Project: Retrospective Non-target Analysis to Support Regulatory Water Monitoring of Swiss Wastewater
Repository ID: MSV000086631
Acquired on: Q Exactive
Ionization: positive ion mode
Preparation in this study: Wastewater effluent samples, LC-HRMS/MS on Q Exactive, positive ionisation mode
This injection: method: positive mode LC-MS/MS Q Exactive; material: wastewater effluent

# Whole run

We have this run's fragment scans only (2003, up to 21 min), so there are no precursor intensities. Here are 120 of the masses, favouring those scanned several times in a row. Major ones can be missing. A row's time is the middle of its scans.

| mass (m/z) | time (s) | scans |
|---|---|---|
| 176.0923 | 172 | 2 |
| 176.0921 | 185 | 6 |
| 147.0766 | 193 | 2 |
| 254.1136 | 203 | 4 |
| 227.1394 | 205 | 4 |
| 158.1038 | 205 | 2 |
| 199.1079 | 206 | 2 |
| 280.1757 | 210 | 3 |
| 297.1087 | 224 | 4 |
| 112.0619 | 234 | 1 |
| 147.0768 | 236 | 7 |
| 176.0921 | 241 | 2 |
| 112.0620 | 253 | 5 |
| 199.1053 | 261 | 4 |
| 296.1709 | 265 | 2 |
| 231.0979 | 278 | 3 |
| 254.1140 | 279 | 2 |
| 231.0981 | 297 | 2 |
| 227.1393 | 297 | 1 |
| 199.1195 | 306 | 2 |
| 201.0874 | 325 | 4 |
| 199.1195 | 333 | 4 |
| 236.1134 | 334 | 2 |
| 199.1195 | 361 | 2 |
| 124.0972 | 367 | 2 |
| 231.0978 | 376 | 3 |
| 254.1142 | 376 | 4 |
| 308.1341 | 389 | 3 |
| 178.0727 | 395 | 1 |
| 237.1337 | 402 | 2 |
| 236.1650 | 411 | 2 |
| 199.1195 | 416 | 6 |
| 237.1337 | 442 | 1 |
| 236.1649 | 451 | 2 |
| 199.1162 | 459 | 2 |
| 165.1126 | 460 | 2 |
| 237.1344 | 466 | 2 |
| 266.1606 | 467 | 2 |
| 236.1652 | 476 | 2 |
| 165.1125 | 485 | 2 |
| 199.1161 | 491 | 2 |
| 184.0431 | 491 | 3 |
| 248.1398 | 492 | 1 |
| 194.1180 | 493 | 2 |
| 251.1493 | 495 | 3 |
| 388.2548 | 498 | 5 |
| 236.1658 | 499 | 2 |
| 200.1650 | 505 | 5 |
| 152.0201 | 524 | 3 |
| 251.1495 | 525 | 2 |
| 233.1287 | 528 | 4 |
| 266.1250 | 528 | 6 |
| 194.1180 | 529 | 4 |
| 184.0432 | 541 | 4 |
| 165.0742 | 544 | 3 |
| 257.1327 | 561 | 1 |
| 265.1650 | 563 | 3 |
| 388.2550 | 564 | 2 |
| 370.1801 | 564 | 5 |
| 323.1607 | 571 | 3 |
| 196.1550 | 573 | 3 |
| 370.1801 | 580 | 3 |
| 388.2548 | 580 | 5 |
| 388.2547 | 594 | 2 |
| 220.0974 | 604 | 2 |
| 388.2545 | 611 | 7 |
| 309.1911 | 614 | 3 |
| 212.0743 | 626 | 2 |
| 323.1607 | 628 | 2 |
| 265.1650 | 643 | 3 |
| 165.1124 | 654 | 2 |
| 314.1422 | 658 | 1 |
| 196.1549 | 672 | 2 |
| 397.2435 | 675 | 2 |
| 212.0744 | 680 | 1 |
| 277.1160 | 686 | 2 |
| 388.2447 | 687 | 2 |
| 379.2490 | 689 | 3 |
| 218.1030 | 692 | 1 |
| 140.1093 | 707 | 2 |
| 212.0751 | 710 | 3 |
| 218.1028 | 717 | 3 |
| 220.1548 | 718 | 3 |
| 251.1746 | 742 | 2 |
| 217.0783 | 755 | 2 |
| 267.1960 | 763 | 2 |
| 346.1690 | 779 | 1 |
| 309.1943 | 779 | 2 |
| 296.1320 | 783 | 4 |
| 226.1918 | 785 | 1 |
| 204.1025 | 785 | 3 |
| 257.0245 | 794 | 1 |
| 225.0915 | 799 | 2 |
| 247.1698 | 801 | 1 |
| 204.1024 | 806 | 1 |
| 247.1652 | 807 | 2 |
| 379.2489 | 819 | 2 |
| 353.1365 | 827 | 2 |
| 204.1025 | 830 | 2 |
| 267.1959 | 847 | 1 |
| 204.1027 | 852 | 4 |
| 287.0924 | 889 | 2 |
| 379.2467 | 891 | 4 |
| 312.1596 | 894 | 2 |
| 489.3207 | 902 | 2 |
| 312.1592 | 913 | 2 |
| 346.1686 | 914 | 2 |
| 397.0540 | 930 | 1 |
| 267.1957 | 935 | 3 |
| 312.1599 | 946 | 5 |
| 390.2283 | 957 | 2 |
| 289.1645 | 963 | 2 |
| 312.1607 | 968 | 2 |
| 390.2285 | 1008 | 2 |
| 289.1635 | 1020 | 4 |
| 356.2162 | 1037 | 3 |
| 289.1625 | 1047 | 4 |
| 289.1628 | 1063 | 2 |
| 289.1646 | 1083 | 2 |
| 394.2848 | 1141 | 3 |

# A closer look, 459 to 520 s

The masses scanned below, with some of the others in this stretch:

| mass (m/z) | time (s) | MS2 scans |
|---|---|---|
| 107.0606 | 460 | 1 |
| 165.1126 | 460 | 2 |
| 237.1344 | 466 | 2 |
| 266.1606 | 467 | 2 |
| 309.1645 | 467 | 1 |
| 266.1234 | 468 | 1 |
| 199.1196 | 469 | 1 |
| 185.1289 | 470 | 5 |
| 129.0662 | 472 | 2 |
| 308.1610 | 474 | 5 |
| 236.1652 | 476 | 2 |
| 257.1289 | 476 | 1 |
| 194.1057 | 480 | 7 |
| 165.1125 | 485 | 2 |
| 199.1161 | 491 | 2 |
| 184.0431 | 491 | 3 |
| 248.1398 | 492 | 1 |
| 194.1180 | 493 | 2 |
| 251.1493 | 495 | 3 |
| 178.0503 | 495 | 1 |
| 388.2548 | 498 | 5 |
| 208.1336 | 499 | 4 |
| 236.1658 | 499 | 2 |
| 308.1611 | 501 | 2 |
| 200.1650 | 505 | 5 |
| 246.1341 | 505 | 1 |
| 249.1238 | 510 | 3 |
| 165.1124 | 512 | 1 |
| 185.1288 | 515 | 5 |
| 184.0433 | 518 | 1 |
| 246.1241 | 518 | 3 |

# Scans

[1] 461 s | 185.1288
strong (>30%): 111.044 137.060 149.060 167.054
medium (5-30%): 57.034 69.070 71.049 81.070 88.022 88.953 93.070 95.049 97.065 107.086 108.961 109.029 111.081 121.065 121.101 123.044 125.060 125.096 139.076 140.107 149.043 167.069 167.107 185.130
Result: Ion formula probably C9H17N2O2+. Confidence 0.89.
Peak assignments:
- m/z 57.034 C3H5O+
- m/z 69.070 C5H9+
- m/z 71.049 C4H7O+
- m/z 81.070 C6H9+
- m/z 93.070 C7H9+ (C2H8N2O2 lost)
- m/z 95.049 C6H7O+ (C3H10N2O lost)
- m/z 97.065 C6H9O+ (C3H8N2O lost)
- m/z 107.086 C8H11+ (CH6N2O2 lost)
- m/z 111.044 C6H7O2+ (C3H10N2 lost)
- m/z 111.081 C7H11O+ (C2H6N2O lost)
- m/z 121.065 C8H9O+
- m/z 125.060 C7H9O2+ (C2H8N2 lost)
- m/z 125.096 C8H13O+ (CH4N2O lost)
- m/z 139.076 C8H11O2+ (CH6N2 lost)
- m/z 140.107 C8H14NO+ (CH3NO lost)
- m/z 185.130 C9H17N2O2+ (precursor)

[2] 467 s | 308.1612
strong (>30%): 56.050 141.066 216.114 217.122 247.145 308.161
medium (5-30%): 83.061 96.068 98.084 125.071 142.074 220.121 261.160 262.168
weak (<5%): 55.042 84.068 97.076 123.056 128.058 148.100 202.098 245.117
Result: Formula candidates: C15H22N3O4+ 0.82. If right, neutral C15H21N3O4, [M+H]+. Under C15H22N3O4+: fragments: 247.145 C14H19N2O2+, 216.114 C12H14N3O+, 141.066 C6H9N2O2+, 125.071 C6H9N2O+, 97.076 C5H9N2+, 83.061 C4H7N2+, 56.050 C3H6N+.

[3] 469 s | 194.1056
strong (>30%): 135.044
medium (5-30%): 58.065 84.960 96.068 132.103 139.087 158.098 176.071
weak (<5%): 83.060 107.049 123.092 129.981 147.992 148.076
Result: By mass alone: 139.087 C7H11N2O+, 58.065 C3H8N+.

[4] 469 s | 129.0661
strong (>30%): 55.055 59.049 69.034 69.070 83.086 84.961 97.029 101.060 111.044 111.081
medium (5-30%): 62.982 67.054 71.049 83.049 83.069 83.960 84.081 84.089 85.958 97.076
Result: Ion formula C5H9N2O2+; adduct and structure open.

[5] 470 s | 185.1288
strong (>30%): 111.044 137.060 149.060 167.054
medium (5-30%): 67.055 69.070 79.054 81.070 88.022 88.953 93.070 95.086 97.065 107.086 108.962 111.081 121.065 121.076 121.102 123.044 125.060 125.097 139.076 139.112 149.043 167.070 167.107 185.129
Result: Ion formula probably C9H17N2O2+. Confidence 0.89.
Peak assignments:
- m/z 67.055 C5H7+
- m/z 69.070 C5H9+
- m/z 79.054 C6H7+
- m/z 81.070 C6H9+
- m/z 93.070 C7H9+ (C2H8N2O2 lost)
- m/z 95.086 C7H11+ (C2H6N2O2 lost)
- m/z 97.065 C6H9O+ (C3H8N2O lost)
- m/z 107.086 C8H11+ (CH6N2O2 lost)
- m/z 111.044 C6H7O2+ (C3H10N2 lost)
- m/z 111.081 C7H11O+ (C2H6N2O lost)
- m/z 121.065 C8H9O+
- m/z 121.076 C7H9N2+
- m/z 125.060 C7H9O2+ (C2H8N2 lost)
- m/z 125.097 C8H13O+ (CH4N2O lost)
- m/z 139.076 C8H11O2+ (CH6N2 lost)
- m/z 185.129 C9H17N2O2+ (precursor)

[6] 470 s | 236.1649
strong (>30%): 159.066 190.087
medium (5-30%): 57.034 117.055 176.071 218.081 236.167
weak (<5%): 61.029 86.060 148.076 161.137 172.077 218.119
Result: By mass alone: 57.034 C3H5O+.

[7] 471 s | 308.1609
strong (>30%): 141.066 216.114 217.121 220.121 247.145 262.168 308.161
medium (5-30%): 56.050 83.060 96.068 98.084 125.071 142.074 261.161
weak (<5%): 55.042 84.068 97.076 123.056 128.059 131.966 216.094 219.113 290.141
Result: Formula candidates: C15H22N3O4+ 0.23. By mass alone: 141.066 C6H9N2O2+, 125.071 C6H9N2O+, 97.076 C5H9N2+, 83.060 C4H7N2+, 56.050 C3H6N+.

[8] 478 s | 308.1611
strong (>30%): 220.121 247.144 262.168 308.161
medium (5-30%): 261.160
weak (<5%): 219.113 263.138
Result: Ion C15H22N3O4+; neutral C15H21N3O4, RDBE 7; structure open.
Peak assignments:
- m/z 219.113 C12H15N2O2+ (C3H7NO2 lost)
- m/z 220.121 C12H16N2O2+•
- m/z 247.144 C14H19N2O2+ (CH3NO2 lost)
- m/z 308.161 C15H22N3O4+ (precursor)

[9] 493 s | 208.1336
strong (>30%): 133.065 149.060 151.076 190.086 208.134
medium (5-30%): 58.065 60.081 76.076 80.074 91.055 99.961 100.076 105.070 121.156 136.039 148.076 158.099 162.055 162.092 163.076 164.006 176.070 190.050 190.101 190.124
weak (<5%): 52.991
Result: Ion formula C12H18NO2+; adduct and structure open. Confidence 0.99.
Peak assignments:
- m/z 58.065 C3H8N+
- m/z 60.081 C3H10N+
- m/z 76.076 C3H10NO+
- m/z 91.055 C7H7+
- m/z 100.076 C5H10NO+
- m/z 105.070 C8H9+
- m/z 133.065 C9H9O+ (C3H9NO lost)
- m/z 136.039 C7H6NO2+ (C5H12 lost)
- m/z 148.076 C9H10NO+ (C3H8O lost)
- m/z 149.060 C9H9O2+ (C3H9N lost)
- m/z 151.076 C9H11O2+ (C3H7N lost)
- m/z 162.092 C10H12NO+ (C2H6O lost)
- m/z 163.076 C10H11O2+ (C2H7N lost)
- m/z 208.134 C12H18NO2+ (precursor)

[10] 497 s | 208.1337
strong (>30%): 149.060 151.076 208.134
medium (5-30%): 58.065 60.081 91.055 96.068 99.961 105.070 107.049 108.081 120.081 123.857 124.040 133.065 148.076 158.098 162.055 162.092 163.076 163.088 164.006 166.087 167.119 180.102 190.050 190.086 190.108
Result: Ion formula C12H18NO2+; adduct and structure open. Confidence 0.99.
Peak assignments:
- m/z 58.065 C3H8N+
- m/z 60.081 C3H10N+
- m/z 91.055 C7H7+
- m/z 105.070 C8H9+
- m/z 107.049 C7H7O+
- m/z 108.081 C7H10N+
- m/z 120.081 C8H10N+ (C4H8O2 lost)
- m/z 124.040 C6H6NO2+ (C6H12 lost)
- m/z 133.065 C9H9O+ (C3H9NO lost)
- m/z 148.076 C9H10NO+ (C3H8O lost)
- m/z 149.060 C9H9O2+ (C3H9N lost)
- m/z 151.076 C9H11O2+ (C3H7N lost)
- m/z 162.092 C10H12NO+ (C2H6O lost)
- m/z 163.076 C10H11O2+ (C2H7N lost)
- m/z 166.087 C9H12NO2+ (C3H6 lost)
- m/z 180.102 C10H14NO2+ (C2H4 lost)
- m/z 208.134 C12H18NO2+ (precursor)

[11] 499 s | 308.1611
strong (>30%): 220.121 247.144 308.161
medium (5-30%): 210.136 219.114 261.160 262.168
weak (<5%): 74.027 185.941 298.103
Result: Level 4: C15H21N3O4 | [M+H]+.
Peak assignments:
- m/z 219.114 C12H15N2O2+ (C3H7NO2 lost)
- m/z 220.121 C12H16N2O2+•
- m/z 247.144 C14H19N2O2+ (CH3NO2 lost)
- m/z 308.161 C15H22N3O4+ (precursor)

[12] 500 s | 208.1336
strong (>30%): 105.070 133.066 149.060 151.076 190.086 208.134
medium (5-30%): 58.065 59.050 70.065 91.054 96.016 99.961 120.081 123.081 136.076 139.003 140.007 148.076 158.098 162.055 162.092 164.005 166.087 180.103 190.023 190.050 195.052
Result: Ion formula C12H18NO2+; adduct and structure open. Confidence 0.99.
Peak assignments:
- m/z 58.065 C3H8N+
- m/z 59.050 C3H7O+
- m/z 70.065 C4H8N+
- m/z 91.054 C7H7+
- m/z 105.070 C8H9+
- m/z 120.081 C8H10N+ (C4H8O2 lost)
- m/z 123.081 C8H11O+ (C4H7NO lost)
- m/z 133.066 C9H9O+ (C3H9NO lost)
- m/z 136.076 C8H10NO+ (C4H8O lost)
- m/z 148.076 C9H10NO+ (C3H8O lost)
- m/z 149.060 C9H9O2+ (C3H9N lost)
- m/z 151.076 C9H11O2+ (C3H7N lost)
- m/z 162.092 C10H12NO+ (C2H6O lost)
- m/z 166.087 C9H12NO2+ (C3H6 lost)
- m/z 180.103 C10H14NO2+ (C2H4 lost)
- m/z 208.134 C12H18NO2+ (precursor)

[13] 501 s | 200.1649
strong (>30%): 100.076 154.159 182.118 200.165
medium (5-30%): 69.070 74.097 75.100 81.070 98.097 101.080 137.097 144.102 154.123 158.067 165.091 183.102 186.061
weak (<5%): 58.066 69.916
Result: Ion C11H22NO2+, likely [M+H]+ of C11H21NO2; structure open. Confidence 0.96. Class: Carboxylic acids and derivatives.
Peak assignments:
- m/z 58.066 C3H8N+
- m/z 69.070 C5H9+
- m/z 74.097 C4H12N+
- m/z 81.070 C6H9+
- m/z 98.097 C6H12N+
- m/z 100.076 C5H10NO+
- m/z 137.097 C9H13O+
- m/z 144.102 C7H14NO2+ (C4H8 lost)
- m/z 154.123 C9H16NO+ (C2H6O lost)
- m/z 154.159 C10H20N+ (CH2O2 lost)
- m/z 200.165 C11H22NO2+ (precursor)

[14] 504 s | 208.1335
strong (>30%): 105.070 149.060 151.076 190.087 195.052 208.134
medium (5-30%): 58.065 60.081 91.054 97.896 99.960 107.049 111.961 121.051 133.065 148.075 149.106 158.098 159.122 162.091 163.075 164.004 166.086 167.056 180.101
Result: Ion formula C12H18NO2+; adduct and structure open. Confidence 0.99.
Peak assignments:
- m/z 58.065 C3H8N+
- m/z 60.081 C3H10N+
- m/z 91.054 C7H7+
- m/z 105.070 C8H9+
- m/z 107.049 C7H7O+
- m/z 133.065 C9H9O+ (C3H9NO lost)
- m/z 148.075 C9H10NO+ (C3H8O lost)
- m/z 149.060 C9H9O2+ (C3H9N lost)
- m/z 151.076 C9H11O2+ (C3H7N lost)
- m/z 163.075 C10H11O2+ (C2H7N lost)
- m/z 166.086 C9H12NO2+ (C3H6 lost)
- m/z 208.134 C12H18NO2+ (precursor)

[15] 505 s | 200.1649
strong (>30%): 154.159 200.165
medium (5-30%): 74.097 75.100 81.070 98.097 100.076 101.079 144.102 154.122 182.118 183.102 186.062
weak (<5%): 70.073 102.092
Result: Ion C11H22NO2+, likely [M+H]+ of C11H21NO2; structure open. Confidence 0.97.
Peak assignments:
- m/z 74.097 C4H12N+
- m/z 81.070 C6H9+
- m/z 98.097 C6H12N+
- m/z 100.076 C5H10NO+
- m/z 102.092 C5H12NO+ (C6H10O lost)
- m/z 144.102 C7H14NO2+ (C4H8 lost)
- m/z 154.122 C9H16NO+ (C2H6O lost)
- m/z 154.159 C10H20N+ (CH2O2 lost)
- m/z 200.165 C11H22NO2+ (precursor)

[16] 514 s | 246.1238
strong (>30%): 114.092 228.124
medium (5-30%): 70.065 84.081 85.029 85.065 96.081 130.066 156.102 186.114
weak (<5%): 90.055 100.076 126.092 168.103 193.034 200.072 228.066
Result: By mass alone: 156.102 C8H14NO2+, 130.066 C9H8N+, 114.092 C6H12NO+, 96.081 C6H10N+, 85.065 C5H9O+, 85.029 C4H5O2+, 84.081 C5H10N+, 70.065 C4H8N+.

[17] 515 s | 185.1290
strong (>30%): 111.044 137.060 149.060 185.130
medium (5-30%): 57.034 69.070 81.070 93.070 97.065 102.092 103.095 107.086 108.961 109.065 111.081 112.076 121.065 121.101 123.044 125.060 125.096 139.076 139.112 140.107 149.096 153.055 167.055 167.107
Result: Ion formula probably C9H17N2O2+. Confidence 0.89.
Peak assignments:
- m/z 57.034 C3H5O+
- m/z 69.070 C5H9+
- m/z 81.070 C6H9+
- m/z 93.070 C7H9+ (C2H8N2O2 lost)
- m/z 97.065 C6H9O+ (C3H8N2O lost)
- m/z 102.092 C5H12NO+ (C4H5NO lost)
- m/z 107.086 C8H11+ (CH6N2O2 lost)
- m/z 109.065 C7H9O+ (C2H8N2O lost)
- m/z 111.044 C6H7O2+ (C3H10N2 lost)
- m/z 111.081 C7H11O+ (C2H6N2O lost)
- m/z 112.076 C6H10NO+ (C3H7NO lost)
- m/z 121.065 C8H9O+
- m/z 125.060 C7H9O2+ (C2H8N2 lost)
- m/z 125.096 C8H13O+ (CH4N2O lost)
- m/z 139.076 C8H11O2+ (CH6N2 lost)
- m/z 140.107 C8H14NO+ (CH3NO lost)
- m/z 185.130 C9H17N2O2+ (precursor)

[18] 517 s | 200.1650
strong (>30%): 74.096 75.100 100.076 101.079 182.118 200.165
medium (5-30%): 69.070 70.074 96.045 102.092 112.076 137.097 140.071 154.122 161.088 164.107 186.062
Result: Ion C11H22NO2+, likely [M+H]+ of C11H21NO2; structure open.

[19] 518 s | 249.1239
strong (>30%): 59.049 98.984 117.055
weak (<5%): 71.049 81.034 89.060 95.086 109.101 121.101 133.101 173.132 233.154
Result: Ion formula probably C13H17N2O3+. The call may need more than this one scan. Confidence 0.70.
Peak assignments:
- m/z 59.049 C3H7O+
- m/z 117.055 C5H9O3+

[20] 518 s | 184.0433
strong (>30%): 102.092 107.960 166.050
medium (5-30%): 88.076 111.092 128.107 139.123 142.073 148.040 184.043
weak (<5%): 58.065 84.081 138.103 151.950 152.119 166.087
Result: Unassigned.

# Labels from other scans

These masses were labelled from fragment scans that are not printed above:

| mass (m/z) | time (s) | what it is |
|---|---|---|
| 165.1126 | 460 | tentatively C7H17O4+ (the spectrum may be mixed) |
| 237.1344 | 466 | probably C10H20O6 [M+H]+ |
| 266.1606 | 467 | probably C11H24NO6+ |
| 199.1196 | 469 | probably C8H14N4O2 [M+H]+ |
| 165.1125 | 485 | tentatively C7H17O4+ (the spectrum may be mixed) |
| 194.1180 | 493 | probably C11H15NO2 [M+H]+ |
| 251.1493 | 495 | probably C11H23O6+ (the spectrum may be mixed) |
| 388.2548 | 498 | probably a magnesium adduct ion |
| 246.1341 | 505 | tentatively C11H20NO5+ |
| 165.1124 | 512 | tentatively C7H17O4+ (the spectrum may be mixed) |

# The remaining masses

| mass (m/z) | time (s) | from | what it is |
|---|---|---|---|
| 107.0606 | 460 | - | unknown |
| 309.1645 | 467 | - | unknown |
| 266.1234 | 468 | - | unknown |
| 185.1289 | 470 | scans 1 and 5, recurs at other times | tentatively C9H17N2O2+ (perhaps background, or a peak's tail) |
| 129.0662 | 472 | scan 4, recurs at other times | probably C5H9N2O2+ (perhaps background, or a peak's tail) |
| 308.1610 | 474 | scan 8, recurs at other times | C15H22N3O4+ (perhaps background, or a peak's tail) |
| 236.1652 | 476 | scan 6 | unknown |
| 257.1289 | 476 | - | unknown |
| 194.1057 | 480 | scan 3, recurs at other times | unknown (perhaps background, or a peak's tail) |
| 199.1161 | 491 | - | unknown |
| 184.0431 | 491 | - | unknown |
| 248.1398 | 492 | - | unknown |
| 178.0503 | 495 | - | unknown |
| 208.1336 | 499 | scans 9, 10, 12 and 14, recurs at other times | C12H18NO2+ (perhaps background, or a peak's tail) |
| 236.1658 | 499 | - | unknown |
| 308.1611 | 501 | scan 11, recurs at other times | probably C15H21N3O4 [M+H]+ (perhaps background, or a peak's tail) |
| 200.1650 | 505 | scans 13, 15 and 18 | probably C11H21NO2 [M+H]+ |
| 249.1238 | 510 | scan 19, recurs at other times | tentatively C13H17N2O3+ (perhaps background, or a peak's tail) |
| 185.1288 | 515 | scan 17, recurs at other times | tentatively C9H17N2O2+ (perhaps background, or a peak's tail) |
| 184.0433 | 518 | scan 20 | unknown |
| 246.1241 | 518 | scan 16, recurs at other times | unknown (perhaps background, or a peak's tail) |